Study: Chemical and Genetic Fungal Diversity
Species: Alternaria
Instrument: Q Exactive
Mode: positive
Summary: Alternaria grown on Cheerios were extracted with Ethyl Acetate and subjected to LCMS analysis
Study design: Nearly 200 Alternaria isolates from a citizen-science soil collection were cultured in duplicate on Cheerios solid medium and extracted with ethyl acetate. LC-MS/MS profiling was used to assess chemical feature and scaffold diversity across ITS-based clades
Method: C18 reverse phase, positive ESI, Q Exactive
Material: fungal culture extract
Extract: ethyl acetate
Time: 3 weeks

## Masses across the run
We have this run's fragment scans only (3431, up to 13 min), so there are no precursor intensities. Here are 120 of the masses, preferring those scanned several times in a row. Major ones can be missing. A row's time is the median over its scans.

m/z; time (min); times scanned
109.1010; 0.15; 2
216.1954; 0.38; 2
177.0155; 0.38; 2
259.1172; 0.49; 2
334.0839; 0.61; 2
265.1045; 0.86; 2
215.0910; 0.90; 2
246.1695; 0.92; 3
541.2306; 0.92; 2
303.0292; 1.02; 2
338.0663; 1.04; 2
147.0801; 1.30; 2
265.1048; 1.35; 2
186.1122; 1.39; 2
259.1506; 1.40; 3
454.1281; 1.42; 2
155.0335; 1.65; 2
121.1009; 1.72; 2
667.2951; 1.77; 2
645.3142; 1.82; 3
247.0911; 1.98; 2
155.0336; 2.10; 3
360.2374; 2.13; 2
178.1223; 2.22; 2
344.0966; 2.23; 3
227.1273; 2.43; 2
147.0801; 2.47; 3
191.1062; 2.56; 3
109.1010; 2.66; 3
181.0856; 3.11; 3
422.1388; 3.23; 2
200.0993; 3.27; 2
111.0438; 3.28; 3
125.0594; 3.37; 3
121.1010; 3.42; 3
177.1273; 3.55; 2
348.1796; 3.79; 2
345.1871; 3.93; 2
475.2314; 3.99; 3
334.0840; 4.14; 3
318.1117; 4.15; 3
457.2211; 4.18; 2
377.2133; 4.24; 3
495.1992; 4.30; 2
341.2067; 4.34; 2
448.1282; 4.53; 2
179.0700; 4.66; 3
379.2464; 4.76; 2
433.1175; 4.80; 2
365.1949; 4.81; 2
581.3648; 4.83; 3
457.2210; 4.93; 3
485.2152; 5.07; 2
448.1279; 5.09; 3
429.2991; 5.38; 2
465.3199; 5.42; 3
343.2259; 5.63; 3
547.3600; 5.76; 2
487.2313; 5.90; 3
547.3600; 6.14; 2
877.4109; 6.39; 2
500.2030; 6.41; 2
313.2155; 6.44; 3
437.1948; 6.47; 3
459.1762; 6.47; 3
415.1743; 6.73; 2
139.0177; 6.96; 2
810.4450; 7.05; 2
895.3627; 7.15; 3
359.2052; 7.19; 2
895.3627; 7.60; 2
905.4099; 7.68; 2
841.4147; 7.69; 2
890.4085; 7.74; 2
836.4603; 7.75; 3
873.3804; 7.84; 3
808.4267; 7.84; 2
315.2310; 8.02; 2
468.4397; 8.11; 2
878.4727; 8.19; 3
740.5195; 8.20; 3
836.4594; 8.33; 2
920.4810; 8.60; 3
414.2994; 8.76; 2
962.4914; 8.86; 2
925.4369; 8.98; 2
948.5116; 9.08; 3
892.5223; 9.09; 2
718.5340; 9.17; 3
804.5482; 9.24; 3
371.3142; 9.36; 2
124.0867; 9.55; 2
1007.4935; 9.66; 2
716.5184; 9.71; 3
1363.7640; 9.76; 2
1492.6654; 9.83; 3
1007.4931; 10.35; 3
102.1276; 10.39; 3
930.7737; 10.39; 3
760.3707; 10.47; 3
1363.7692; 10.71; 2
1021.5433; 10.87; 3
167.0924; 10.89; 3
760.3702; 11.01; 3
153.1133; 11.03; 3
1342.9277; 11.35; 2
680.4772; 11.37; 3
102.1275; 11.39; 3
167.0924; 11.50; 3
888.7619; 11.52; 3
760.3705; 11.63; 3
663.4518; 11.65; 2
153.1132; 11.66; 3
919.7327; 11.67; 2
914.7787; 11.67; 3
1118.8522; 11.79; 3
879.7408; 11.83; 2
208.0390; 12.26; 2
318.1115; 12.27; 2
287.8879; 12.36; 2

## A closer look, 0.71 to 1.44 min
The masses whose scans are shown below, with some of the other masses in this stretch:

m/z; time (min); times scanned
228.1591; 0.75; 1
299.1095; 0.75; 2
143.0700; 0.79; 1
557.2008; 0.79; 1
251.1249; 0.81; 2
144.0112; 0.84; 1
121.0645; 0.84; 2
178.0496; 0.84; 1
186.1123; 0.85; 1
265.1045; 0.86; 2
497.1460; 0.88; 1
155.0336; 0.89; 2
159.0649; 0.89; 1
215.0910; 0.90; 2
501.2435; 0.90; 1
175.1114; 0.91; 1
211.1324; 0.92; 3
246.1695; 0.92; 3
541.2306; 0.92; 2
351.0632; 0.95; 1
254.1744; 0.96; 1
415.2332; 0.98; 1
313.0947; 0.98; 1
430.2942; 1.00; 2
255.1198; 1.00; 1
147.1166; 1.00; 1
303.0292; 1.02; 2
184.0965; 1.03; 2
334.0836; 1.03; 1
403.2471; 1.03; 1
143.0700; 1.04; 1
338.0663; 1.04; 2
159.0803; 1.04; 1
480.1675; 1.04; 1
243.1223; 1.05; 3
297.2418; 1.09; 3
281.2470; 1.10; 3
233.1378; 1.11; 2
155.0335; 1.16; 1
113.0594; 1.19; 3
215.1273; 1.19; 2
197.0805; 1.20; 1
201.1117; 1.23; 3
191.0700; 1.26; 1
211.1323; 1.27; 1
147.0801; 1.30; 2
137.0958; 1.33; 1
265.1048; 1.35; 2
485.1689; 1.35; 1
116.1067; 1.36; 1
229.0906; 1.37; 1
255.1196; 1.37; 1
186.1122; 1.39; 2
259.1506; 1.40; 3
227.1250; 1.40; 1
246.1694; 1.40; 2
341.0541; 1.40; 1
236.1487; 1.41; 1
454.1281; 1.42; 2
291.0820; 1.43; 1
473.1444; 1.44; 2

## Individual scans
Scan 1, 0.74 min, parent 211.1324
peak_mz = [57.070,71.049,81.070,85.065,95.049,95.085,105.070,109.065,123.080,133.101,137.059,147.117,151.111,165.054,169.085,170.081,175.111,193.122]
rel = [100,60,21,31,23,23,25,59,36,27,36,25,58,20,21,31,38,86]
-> C12H19O3+; most likely C12H18O3 as [M+H]+. No structure assigned.
Peaks: 57.070 C4H9+ (C8H10O3 lost); 71.049 C4H7O+ (C8H12O2 lost); 81.070 C6H9+ (C6H10O3 lost); 85.065 C5H9O+ (C7H10O2 lost); 95.049 C6H7O+ (C6H12O2 lost); 95.085 C7H11+ (C5H8O3 lost); 105.070 C8H9+ (C4H10O3 lost); 109.065 C7H9O+ (C5H10O2 lost); 123.080 C8H11O+ (C4H8O2 lost); 133.101 C10H13+ (C2H6O3 lost); 137.059 C8H9O2+ (C4H10O lost); 147.117 C11H15+ (CH2O2 + H2O lost); 151.111 C10H15O+ (C2H4O2 lost); 169.085 C9H13O3+ (C3H6 lost); 175.111 C12H15O+ (2 H2O lost); 193.122 C12H17O2+ (H2O lost)
Candidates for C12H18O3 [M+H]+, with the chance of each: 0.08 Jasmonic acid, CCC=CCC1C(=O)CCC1CC(=O)O; 0.92 not listed

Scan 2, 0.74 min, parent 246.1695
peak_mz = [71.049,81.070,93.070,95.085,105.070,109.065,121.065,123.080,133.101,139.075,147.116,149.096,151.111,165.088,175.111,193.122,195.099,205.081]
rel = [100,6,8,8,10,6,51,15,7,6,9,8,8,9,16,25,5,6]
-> C12H24NO4+; most likely C12H20O4 as [M+NH4]+. No structure assigned.
Peaks: 71.049 C4H7O+ (C8H17NO3 lost); 81.070 C6H9+ (C6H15NO4 lost); 93.070 C7H9+; 95.085 C7H11+ (C5H13NO4 lost); 105.070 C8H9+; 109.065 C7H9O+; 121.065 C8H9O+; 123.080 C8H11O+; 133.101 C10H13+; 147.116 C11H15+; 149.096 C10H13O+; 151.111 C10H15O+; 175.111 C12H15O+; 193.122 C12H17O2+ (2 H2O + NH3 lost)

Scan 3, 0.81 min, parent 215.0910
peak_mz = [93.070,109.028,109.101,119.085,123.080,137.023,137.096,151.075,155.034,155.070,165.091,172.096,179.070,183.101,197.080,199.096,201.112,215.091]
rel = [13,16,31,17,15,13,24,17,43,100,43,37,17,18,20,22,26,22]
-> C10H15O5+; most likely C10H14O5 as [M+H]+. No structure assigned.
Peaks: 93.070 C7H9+ (C3H6O5 lost); 109.028 C6H5O2+ (C4H10O3 lost); 109.101 C8H13+ (C2H2O5 lost); 119.085 C9H11+ (CH4O5 lost); 123.080 C8H11O+ (C2H4O4 lost); 137.023 C7H5O3+; 137.096 C9H13O+ (CH2O4 lost); 151.075 C9H11O2+ (CH2O2 + H2O lost); 155.034 C7H7O4+ (C3H8O lost); 155.070 C8H11O3+ (C2H4O2 lost); 179.070 C10H11O3+ (2 H2O lost); 197.080 C10H13O4+ (H2O lost); 215.091 C10H15O5+ precursor

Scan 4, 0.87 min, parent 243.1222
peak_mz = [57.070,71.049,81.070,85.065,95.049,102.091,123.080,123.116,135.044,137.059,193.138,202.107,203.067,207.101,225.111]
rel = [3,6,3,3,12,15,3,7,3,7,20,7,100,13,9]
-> C12H19O5+; most likely C12H18O5 as [M+H]+. No structure assigned. Some main peaks are unassigned, so the spectrum may be mixed.

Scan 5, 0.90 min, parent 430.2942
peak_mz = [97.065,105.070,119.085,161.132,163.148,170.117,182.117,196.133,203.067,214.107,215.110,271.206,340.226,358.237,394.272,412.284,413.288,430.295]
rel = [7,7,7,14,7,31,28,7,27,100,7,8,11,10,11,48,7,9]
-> Level 2: C26H39NO4 | [M+H]+ | CCC(C)c1c(O)c(C(=O)C2C3C(C)CC(C)CC3C=CC2C2(C)OC2C)c(O)n1C.
Peaks: 97.065 C6H9O+; 105.070 C8H9+; 119.085 C9H11+; 161.132 C12H17+; 163.148 C12H19+; 170.117 C9H16NO2+; 182.117 C10H16NO2+; 196.133 C11H18NO2+; 214.107 C10H16NO4+; 340.226 C22H30NO2+ (C4H10O2 lost); 358.237 C22H32NO3+ (C4H8O lost); 394.272 C26H36NO2+ (2 H2O lost); 412.284 C26H38NO3+ (H2O lost); 430.295 C26H40NO4+ precursor

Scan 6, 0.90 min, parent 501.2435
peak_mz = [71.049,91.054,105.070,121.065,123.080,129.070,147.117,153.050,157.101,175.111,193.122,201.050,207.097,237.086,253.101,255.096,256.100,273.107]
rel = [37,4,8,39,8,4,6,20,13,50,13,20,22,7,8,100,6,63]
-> Formula candidates: C23H37N2O10+, score 0.68. Assuming C23H37N2O10+: assigned ions: 273.107 C11H17N2O6+, 255.096 C11H15N2O5+, 253.101 C20H13+, 237.086 C11H13N2O4+, 207.097 C7H15N2O5+, 201.050 C7H9N2O5+, 193.122 C12H17O2+, 175.111 C12H15O+, 157.101 C12H13+, 153.050 C3H9N2O5+, 147.117 C11H15+, 123.080 C8H11O+, 121.065 C8H9O+, 105.070 C8H9+, 71.049 C4H7O+. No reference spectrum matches.

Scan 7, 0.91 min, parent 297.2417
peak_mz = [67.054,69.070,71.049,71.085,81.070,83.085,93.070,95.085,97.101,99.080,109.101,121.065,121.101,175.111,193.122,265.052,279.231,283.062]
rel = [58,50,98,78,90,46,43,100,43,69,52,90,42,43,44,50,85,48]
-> The ion is C18H33O3+.
Peaks: 67.054 C5H7+; 69.070 C5H9+; 71.049 C4H7O+; 71.085 C5H11+; 81.070 C6H9+; 83.085 C6H11+; 93.070 C7H9+; 95.085 C7H11+; 97.101 C7H13+; 99.080 C6H11O+ (C12H22O2 lost); 109.101 C8H13+ (C10H20O3 lost); 121.065 C8H9O+; 279.231 C18H31O2+ (H2O lost)

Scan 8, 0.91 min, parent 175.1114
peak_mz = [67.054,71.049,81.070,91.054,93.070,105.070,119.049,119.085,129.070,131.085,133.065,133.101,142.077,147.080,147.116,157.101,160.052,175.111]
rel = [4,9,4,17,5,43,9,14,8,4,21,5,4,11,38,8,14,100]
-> The ion is C12H15O+. Possibly formed in the source.
Peaks: 67.054 C5H7+ (C7H8O lost); 71.049 C4H7O+ (C8H8 lost); 81.070 C6H9+ (C6H6O lost); 91.054 C7H7+ (C5H8O lost); 93.070 C7H9+ (C5H6O lost); 105.070 C8H9+ (C4H6O lost); 119.049 C8H7O+ (C4H8 lost); 119.085 C9H11+ (C3H4O lost); 129.070 C10H9+ (C2H6O lost); 131.085 C10H11+ (C2H4O lost); 133.065 C9H9O+ (C3H6 lost); 133.101 C10H13+ (C2H2O lost); 147.080 C10H11O+ (C2H4 lost); 147.116 C11H15+ (CO lost); 157.101 C12H13+ (H2O lost); 175.111 C12H15O+ precursor

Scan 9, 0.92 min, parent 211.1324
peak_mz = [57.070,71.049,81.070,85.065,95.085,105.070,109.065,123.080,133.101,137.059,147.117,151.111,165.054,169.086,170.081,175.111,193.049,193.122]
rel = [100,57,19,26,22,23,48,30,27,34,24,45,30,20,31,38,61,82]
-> The ion is C12H19O3+.
Peaks: 57.070 C4H9+ (C8H10O3 lost); 71.049 C4H7O+ (C8H12O2 lost); 81.070 C6H9+ (C6H10O3 lost); 85.065 C5H9O+ (C7H10O2 lost); 95.085 C7H11+ (C5H8O3 lost); 105.070 C8H9+ (C4H10O3 lost); 109.065 C7H9O+ (C5H10O2 lost); 123.080 C8H11O+ (C4H8O2 lost); 133.101 C10H13+ (C2H6O3 lost); 137.059 C8H9O2+ (C4H10O lost); 147.117 C11H15+ (CH2O2 + H2O lost); 151.111 C10H15O+ (C2H4O2 lost); 169.086 C9H13O3+ (C3H6 lost); 175.111 C12H15O+ (2 H2O lost); 193.122 C12H17O2+ (H2O lost)

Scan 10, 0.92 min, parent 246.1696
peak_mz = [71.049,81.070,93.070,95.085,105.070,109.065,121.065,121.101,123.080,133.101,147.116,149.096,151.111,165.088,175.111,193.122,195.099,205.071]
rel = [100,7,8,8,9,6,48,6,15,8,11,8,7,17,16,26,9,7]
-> C12H24NO4+; most likely C12H20O4 as [M+NH4]+. No structure assigned.
Peaks: 71.049 C4H7O+ (C8H17NO3 lost); 81.070 C6H9+ (C6H15NO4 lost); 93.070 C7H9+; 95.085 C7H11+ (C5H13NO4 lost); 105.070 C8H9+; 109.065 C7H9O+; 121.065 C8H9O+; 123.080 C8H11O+; 133.101 C10H13+; 147.116 C11H15+; 149.096 C10H13O+; 151.111 C10H15O+; 175.111 C12H15O+; 193.122 C12H17O2+ (2 H2O + NH3 lost)

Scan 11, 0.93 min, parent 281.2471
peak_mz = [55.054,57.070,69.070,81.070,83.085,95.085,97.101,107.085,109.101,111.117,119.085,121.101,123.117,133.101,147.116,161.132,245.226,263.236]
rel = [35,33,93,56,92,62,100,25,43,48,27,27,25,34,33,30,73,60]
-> The ion is C18H33O2+. Likely class: Fatty Acyls.
Peaks: 55.054 C4H7+; 57.070 C4H9+; 69.070 C5H9+; 81.070 C6H9+; 83.085 C6H11+ (C12H22O2 lost); 95.085 C7H11+ (C11H22O2 lost); 97.101 C7H13+ (C11H20O2 lost); 107.085 C8H11+ (C10H22O2 lost); 109.101 C8H13+ (C10H20O2 lost); 111.117 C8H15+ (C10H18O2 lost); 119.085 C9H11+; 123.117 C9H15+ (C9H18O2 lost); 133.101 C10H13+; 147.116 C11H15+; 245.226 C18H29+ (2 H2O lost); 263.236 C18H31O+ (H2O lost)

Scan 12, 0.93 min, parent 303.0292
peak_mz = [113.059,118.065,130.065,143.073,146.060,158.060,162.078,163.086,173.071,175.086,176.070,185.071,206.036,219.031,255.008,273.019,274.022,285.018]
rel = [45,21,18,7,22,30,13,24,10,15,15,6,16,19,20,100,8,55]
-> C12H13Cl2N2O3+; most likely C12H12Cl2N2O3 as [M+H]+. No structure assigned.
Peaks: 113.059 C6H9O2+ (C6H4Cl2N2O lost); 118.065 C8H8N+ (C4H5Cl2NO3 lost); 130.065 C9H8N+ (C3H5Cl2NO3 lost); 146.060 C9H8NO+ (C3H5Cl2NO2 lost); 158.060 C10H8NO+ (C2H5Cl2NO2 lost); 162.078 C9H10N2O+•; 163.086 C9H11N2O+ (C3H2Cl2O2 lost); 173.071 C10H9N2O+ (C2H4Cl2O2 lost); 175.086 C10H11N2O+ (C2H2Cl2O2 lost); 176.070 C10H10NO2+ (C2H3Cl2NO lost); 185.071 C11H9N2O+; 206.036 C11H9ClNO+ (CH4ClNO2 lost); 219.031 C11H8ClN2O+; 255.008 C11H9Cl2N2O+ (CH4O2 lost); 273.019 C11H11Cl2N2O2+ (CH2O lost); 285.018 C12H11Cl2N2O2+ (H2O lost)

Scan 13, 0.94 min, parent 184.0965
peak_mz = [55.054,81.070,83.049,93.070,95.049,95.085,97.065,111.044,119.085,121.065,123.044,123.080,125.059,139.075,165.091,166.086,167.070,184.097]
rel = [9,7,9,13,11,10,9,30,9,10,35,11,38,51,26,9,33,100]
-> The ion is C9H14NO3+.
Peaks: 55.054 C4H7+ (C5H7NO3 lost); 81.070 C6H9+ (C3H5NO3 lost); 83.049 C5H7O+ (C4H7NO2 lost); 93.070 C7H9+ (C2H5NO3 lost); 95.049 C6H7O+ (C3H7NO2 lost); 95.085 C7H11+ (C2H3NO3 lost); 97.065 C6H9O+ (C3H5NO2 lost); 111.044 C6H7O2+ (C3H7NO lost); 121.065 C8H9O+ (CH5NO2 lost); 123.044 C7H7O2+ (C2H7NO lost); 123.080 C8H11O+ (CH3NO2 lost); 125.059 C7H9O2+ (C2H5NO lost); 139.075 C8H11O2+ (CH3NO lost); 166.086 C9H12NO2+ (H2O lost); 167.070 C9H11O3+ (NH3 lost); 184.097 C9H14NO3+ precursor

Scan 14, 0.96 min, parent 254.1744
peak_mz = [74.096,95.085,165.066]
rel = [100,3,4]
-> The ion is C14H24NO3+.

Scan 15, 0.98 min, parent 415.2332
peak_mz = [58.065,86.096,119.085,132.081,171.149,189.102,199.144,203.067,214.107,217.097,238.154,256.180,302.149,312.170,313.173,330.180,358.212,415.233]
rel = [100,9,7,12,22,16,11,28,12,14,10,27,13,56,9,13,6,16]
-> Tentative: Tentoxin (C22H30N4O4, [M+H]+), CC(C)CC1NC(=O)C(C)N(C)C(=O)CNC(=O)C(=Cc2ccccc2)N(C)C1=O, or a close isomer.
Peaks: 58.065 C3H8N+; 86.096 C5H12N+; 132.081 C9H10N+; 171.149 C9H19N2O+; 189.102 C11H13N2O+; 199.144 C10H19N2O2+; 217.097 C12H13N2O2+ (C10H18N2O2 lost); 238.154 C12H20N3O2+ (C10H11NO2 lost); 256.180 C16H22N3+ (C6H9NO4 lost); 302.149 C16H20N3O3+ (C6H11NO lost); 312.170 C18H22N3O2+ (C4H9NO2 lost); 330.180 C18H24N3O3+ (C4H7NO lost); 358.212 C20H28N3O3+ (C2H3NO lost); 415.233 C22H31N4O4+ precursor

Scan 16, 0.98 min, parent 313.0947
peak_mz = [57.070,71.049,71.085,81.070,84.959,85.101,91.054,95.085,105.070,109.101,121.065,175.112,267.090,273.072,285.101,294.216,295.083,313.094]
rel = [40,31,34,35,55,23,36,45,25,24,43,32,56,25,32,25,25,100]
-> Best ion formula, uncertain: C14H18ClN2O4+.
Peaks: 57.070 C4H9+; 71.049 C4H7O+; 71.085 C5H11+; 81.070 C6H9+; 85.101 C6H13+; 91.054 C7H7+; 95.085 C7H11+; 105.070 C8H9+; 109.101 C8H13+; 121.065 C8H9O+ (C6H9ClN2O3 lost); 175.112 C12H15O+ (C2H3ClN2O3 lost); 295.083 C14H16ClN2O3+ (H2O lost); 313.094 C14H18ClN2O4+ precursor

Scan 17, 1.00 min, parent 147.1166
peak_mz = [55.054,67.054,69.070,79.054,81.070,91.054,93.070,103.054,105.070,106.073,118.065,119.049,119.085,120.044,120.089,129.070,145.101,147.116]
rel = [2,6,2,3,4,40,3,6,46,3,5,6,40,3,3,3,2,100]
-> The ion is C11H15+.
Peaks: 55.054 C4H7+ (C7H8 lost); 67.054 C5H7+ (C6H8 lost); 69.070 C5H9+ (C6H6 lost); 79.054 C6H7+ (C5H8 lost); 81.070 C6H9+ (C5H6 lost); 91.054 C7H7+ (C4H8 lost); 93.070 C7H9+ (C4H6 lost); 103.054 C8H7+ (C3H8 lost); 105.070 C8H9+ (C3H6 lost); 119.085 C9H11+ (C2H4 lost); 147.116 C11H15+ precursor

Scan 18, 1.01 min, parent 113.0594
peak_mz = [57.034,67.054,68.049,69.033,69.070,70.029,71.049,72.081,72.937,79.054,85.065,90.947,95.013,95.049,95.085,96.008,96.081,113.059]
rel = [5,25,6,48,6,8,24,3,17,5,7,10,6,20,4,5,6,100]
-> The ion is C6H9O2+.
Peaks: 57.034 C3H5O+ (C3H4O lost); 67.054 C5H7+ (CH2O2 lost); 69.033 C4H5O+ (C2H4O lost); 69.070 C5H9+ (CO2 lost); 71.049 C4H7O+ (C2H2O lost); 85.065 C5H9O+ (CO lost); 95.049 C6H7O+ (H2O lost); 113.059 C6H9O2+ precursor
Candidates for C6H10O3 [M+H-H2O]+, with the chance of each: 0.14 (Hydroxyethyl)methacrylate, C=C(C)C(=O)OCCO; 0.86 not listed

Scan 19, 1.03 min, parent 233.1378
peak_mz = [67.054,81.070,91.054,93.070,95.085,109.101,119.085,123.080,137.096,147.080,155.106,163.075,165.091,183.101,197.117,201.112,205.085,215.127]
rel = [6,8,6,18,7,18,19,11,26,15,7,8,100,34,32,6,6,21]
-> C11H21O5+; most likely C11H20O5 as [M+H]+. No structure assigned.
Peaks: 67.054 C5H7+ (C6H14O5 lost); 81.070 C6H9+ (C5H12O5 lost); 91.054 C7H7+; 93.070 C7H9+; 95.085 C7H11+ (C4H10O5 lost); 109.101 C8H13+ (C3H8O5 lost); 119.085 C9H11+; 123.080 C8H11O+; 137.096 C9H13O+; 147.080 C10H11O+; 155.106 C9H15O2+ (C2H6O3 lost); 163.075 C10H11O2+; 165.091 C10H13O2+; 183.101 C10H15O3+; 197.117 C11H17O3+ (2 H2O lost); 201.112 C10H17O4+ (CH4O lost); 215.127 C11H19O4+ (H2O lost)

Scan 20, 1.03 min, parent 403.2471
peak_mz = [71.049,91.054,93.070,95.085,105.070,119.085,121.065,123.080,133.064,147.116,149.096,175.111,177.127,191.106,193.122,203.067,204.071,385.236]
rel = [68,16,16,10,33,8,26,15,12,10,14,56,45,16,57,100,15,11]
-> Best ion formula, uncertain: C24H35O5+.
Peaks: 71.049 C4H7O+; 91.054 C7H7+; 93.070 C7H9+; 95.085 C7H11+; 105.070 C8H9+; 119.085 C9H11+; 121.065 C8H9O+; 123.080 C8H11O+; 133.064 C9H9O+; 147.116 C11H15+; 149.096 C10H13O+; 175.111 C12H15O+; 177.127 C12H17O+; 191.106 C12H15O2+; 193.122 C12H17O2+; 385.236 C24H33O4+ (H2O lost)

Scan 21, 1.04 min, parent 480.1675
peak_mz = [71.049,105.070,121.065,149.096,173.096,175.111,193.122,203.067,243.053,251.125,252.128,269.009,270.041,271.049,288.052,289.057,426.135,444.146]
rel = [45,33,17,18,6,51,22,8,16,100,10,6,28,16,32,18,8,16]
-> Neutral losses: 2 H2O to 444.146. By mass alone: 149.096 C10H13O+, 121.065 C8H9O+, 105.070 C8H9+, 71.049 C4H7O+. No formula scored well. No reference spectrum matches.

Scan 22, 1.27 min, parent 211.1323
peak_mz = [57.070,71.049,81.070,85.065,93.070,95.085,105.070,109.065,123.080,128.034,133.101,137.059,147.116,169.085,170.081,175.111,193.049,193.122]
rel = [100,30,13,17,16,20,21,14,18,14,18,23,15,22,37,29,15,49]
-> C12H19O3+; most likely C12H18O3 as [M+H]+. No structure assigned.
Peaks: 57.070 C4H9+ (C8H10O3 lost); 71.049 C4H7O+ (C8H12O2 lost); 81.070 C6H9+ (C6H10O3 lost); 85.065 C5H9O+ (C7H10O2 lost); 93.070 C7H9+ (C5H10O3 lost); 95.085 C7H11+ (C5H8O3 lost); 105.070 C8H9+ (C4H10O3 lost); 109.065 C7H9O+ (C5H10O2 lost); 123.080 C8H11O+ (C4H8O2 lost); 133.101 C10H13+ (C2H6O3 lost); 137.059 C8H9O2+ (C4H10O lost); 147.116 C11H15+ (CH2O2 + H2O lost); 169.085 C9H13O3+ (C3H6 lost); 175.111 C12H15O+ (2 H2O lost); 193.122 C12H17O2+ (H2O lost)
Candidates for C12H18O3 [M+H]+, with the chance of each: 0.20 Jasmonic acid, CCC=CCC1C(=O)CCC1CC(=O)O; 0.80 not listed

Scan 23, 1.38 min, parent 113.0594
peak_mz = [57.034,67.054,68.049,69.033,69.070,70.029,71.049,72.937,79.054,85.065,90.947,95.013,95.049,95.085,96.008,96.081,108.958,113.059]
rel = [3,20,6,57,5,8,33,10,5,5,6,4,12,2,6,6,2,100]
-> The ion is C6H9O2+.
Peaks: 57.034 C3H5O+ (C3H4O lost); 67.054 C5H7+ (CH2O2 lost); 69.033 C4H5O+ (C2H4O lost); 69.070 C5H9+ (CO2 lost); 71.049 C4H7O+ (C2H2O lost); 85.065 C5H9O+ (CO lost); 95.049 C6H7O+ (H2O lost); 113.059 C6H9O2+ precursor
Candidates for C6H10O3 [M+H-H2O]+, with the chance of each: 0.14 (Hydroxyethyl)methacrylate, C=C(C)C(=O)OCCO; 0.86 not listed

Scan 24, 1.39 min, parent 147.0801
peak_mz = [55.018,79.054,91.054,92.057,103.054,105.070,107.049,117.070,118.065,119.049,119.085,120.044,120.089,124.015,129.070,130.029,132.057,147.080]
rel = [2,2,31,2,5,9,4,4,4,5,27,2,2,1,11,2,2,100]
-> The ion is C10H11O+.
Peaks: 55.018 C3H3O+ (C7H8 lost); 79.054 C6H7+ (C4H4O lost); 91.054 C7H7+ (C3H4O lost); 103.054 C8H7+ (C2H4O lost); 105.070 C8H9+ (C2H2O lost); 107.049 C7H7O+ (C3H4 lost); 117.070 C9H9+ (CH2O lost); 119.049 C8H7O+ (C2H4 lost); 119.085 C9H11+ (CO lost); 129.070 C10H9+ (H2O lost); 147.080 C10H11O+ precursor

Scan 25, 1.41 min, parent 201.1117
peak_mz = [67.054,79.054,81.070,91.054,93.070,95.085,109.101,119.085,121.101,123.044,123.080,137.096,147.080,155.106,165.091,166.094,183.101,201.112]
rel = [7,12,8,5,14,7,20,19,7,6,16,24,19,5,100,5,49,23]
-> The ion is C10H17O4+.
Peaks: 67.054 C5H7+ (C5H10O4 lost); 79.054 C6H7+ (C4H10O4 lost); 81.070 C6H9+ (C4H8O4 lost); 91.054 C7H7+; 93.070 C7H9+ (C3H8O4 lost); 95.085 C7H11+ (C3H6O4 lost); 109.101 C8H13+ (C2H4O4 lost); 119.085 C9H11+; 123.044 C7H7O2+; 123.080 C8H11O+ (C2H6O3 lost); 137.096 C9H13O+ (CH2O2 + H2O lost); 147.080 C10H11O+ (3 H2O lost); 155.106 C9H15O2+ (CH2O2 lost); 165.091 C10H13O2+ (2 H2O lost); 183.101 C10H15O3+ (H2O lost); 201.112 C10H17O4+ precursor

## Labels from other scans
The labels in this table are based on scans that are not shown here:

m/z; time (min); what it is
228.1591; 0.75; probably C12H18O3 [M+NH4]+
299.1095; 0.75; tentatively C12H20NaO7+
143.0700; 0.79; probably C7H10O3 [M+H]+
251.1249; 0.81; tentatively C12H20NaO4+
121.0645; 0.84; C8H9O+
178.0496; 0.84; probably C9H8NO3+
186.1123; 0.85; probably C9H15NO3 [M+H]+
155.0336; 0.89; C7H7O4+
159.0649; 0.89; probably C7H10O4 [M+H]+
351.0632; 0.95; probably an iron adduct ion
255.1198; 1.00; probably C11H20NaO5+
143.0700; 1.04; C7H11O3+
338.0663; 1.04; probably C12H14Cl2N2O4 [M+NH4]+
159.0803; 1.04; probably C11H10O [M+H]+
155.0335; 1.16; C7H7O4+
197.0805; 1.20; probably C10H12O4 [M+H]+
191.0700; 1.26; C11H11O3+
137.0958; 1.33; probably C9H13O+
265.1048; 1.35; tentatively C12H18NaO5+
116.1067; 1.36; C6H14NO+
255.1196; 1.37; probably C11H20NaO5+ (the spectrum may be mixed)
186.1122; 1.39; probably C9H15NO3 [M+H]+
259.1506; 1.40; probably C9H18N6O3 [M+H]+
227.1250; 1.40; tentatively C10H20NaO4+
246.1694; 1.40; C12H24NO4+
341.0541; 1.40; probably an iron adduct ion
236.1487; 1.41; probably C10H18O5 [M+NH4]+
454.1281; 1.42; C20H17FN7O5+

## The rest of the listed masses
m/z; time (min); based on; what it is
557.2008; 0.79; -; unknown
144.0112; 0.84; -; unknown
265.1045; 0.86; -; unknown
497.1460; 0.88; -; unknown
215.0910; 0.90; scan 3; probably C10H14O5 [M+H]+
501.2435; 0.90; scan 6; unknown
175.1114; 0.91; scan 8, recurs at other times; C12H15O+ (perhaps background, or a peak's tail)
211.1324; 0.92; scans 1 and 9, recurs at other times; probably C12H18O3 [M+H]+ (perhaps background, or a peak's tail)
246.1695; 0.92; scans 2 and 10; probably C12H20O4 [M+NH4]+
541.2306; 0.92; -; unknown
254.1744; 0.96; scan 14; C14H24NO3+
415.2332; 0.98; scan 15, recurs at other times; tentatively Tentoxin or an isomer, C22H30N4O4 [M+H]+ (perhaps background, or a peak's tail)
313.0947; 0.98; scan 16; tentatively C14H18ClN2O4+
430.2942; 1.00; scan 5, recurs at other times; putatively CCC(C)c1c(O)c(C(=O)C2C3C(C)CC(C)CC3C=CC2C2(C)OC2C)c(O)n1C, C26H39NO4 [M+H]+ (perhaps background, or a peak's tail)
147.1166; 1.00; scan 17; C11H15+
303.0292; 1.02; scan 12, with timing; probably [M+H-H2O]+ of the molecule that gives 338.0663 (C12H14Cl2N2O4)
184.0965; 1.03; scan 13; C9H14NO3+
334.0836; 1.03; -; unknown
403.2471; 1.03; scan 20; tentatively C24H35O5+
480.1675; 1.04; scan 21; unknown
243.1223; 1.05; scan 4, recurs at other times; probably C12H18O5 [M+H]+ (the spectrum may be mixed) (perhaps background, or a peak's tail)
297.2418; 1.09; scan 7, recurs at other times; C18H33O3+ (perhaps background, or a peak's tail)
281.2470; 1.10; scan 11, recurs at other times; C18H33O2+ (perhaps background, or a peak's tail)
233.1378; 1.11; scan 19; probably C11H20O5 [M+H]+
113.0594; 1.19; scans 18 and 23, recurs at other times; C6H9O2+ (perhaps background, or a peak's tail)
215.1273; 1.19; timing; probably [M+H-H2O]+ of the molecule that gives 233.1378 (C11H20O5)
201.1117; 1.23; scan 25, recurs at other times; C10H17O4+ (perhaps background, or a peak's tail)
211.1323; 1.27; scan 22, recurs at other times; probably C12H18O3 [M+H]+ (perhaps background, or a peak's tail)
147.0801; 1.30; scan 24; C10H11O+
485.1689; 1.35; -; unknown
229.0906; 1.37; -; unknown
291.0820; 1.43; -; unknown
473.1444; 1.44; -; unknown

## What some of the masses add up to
- At 1.04 min, 2 masses probably come from one molecule, C12H14Cl2N2O4: 338.0663 [M+NH4]+ and 303.0292 [M+H-H2O]+.
- At 1.11 min, 2 masses probably come from one molecule, C11H20O5: 233.1378 [M+H]+ and 215.1273 [M+H-H2O]+.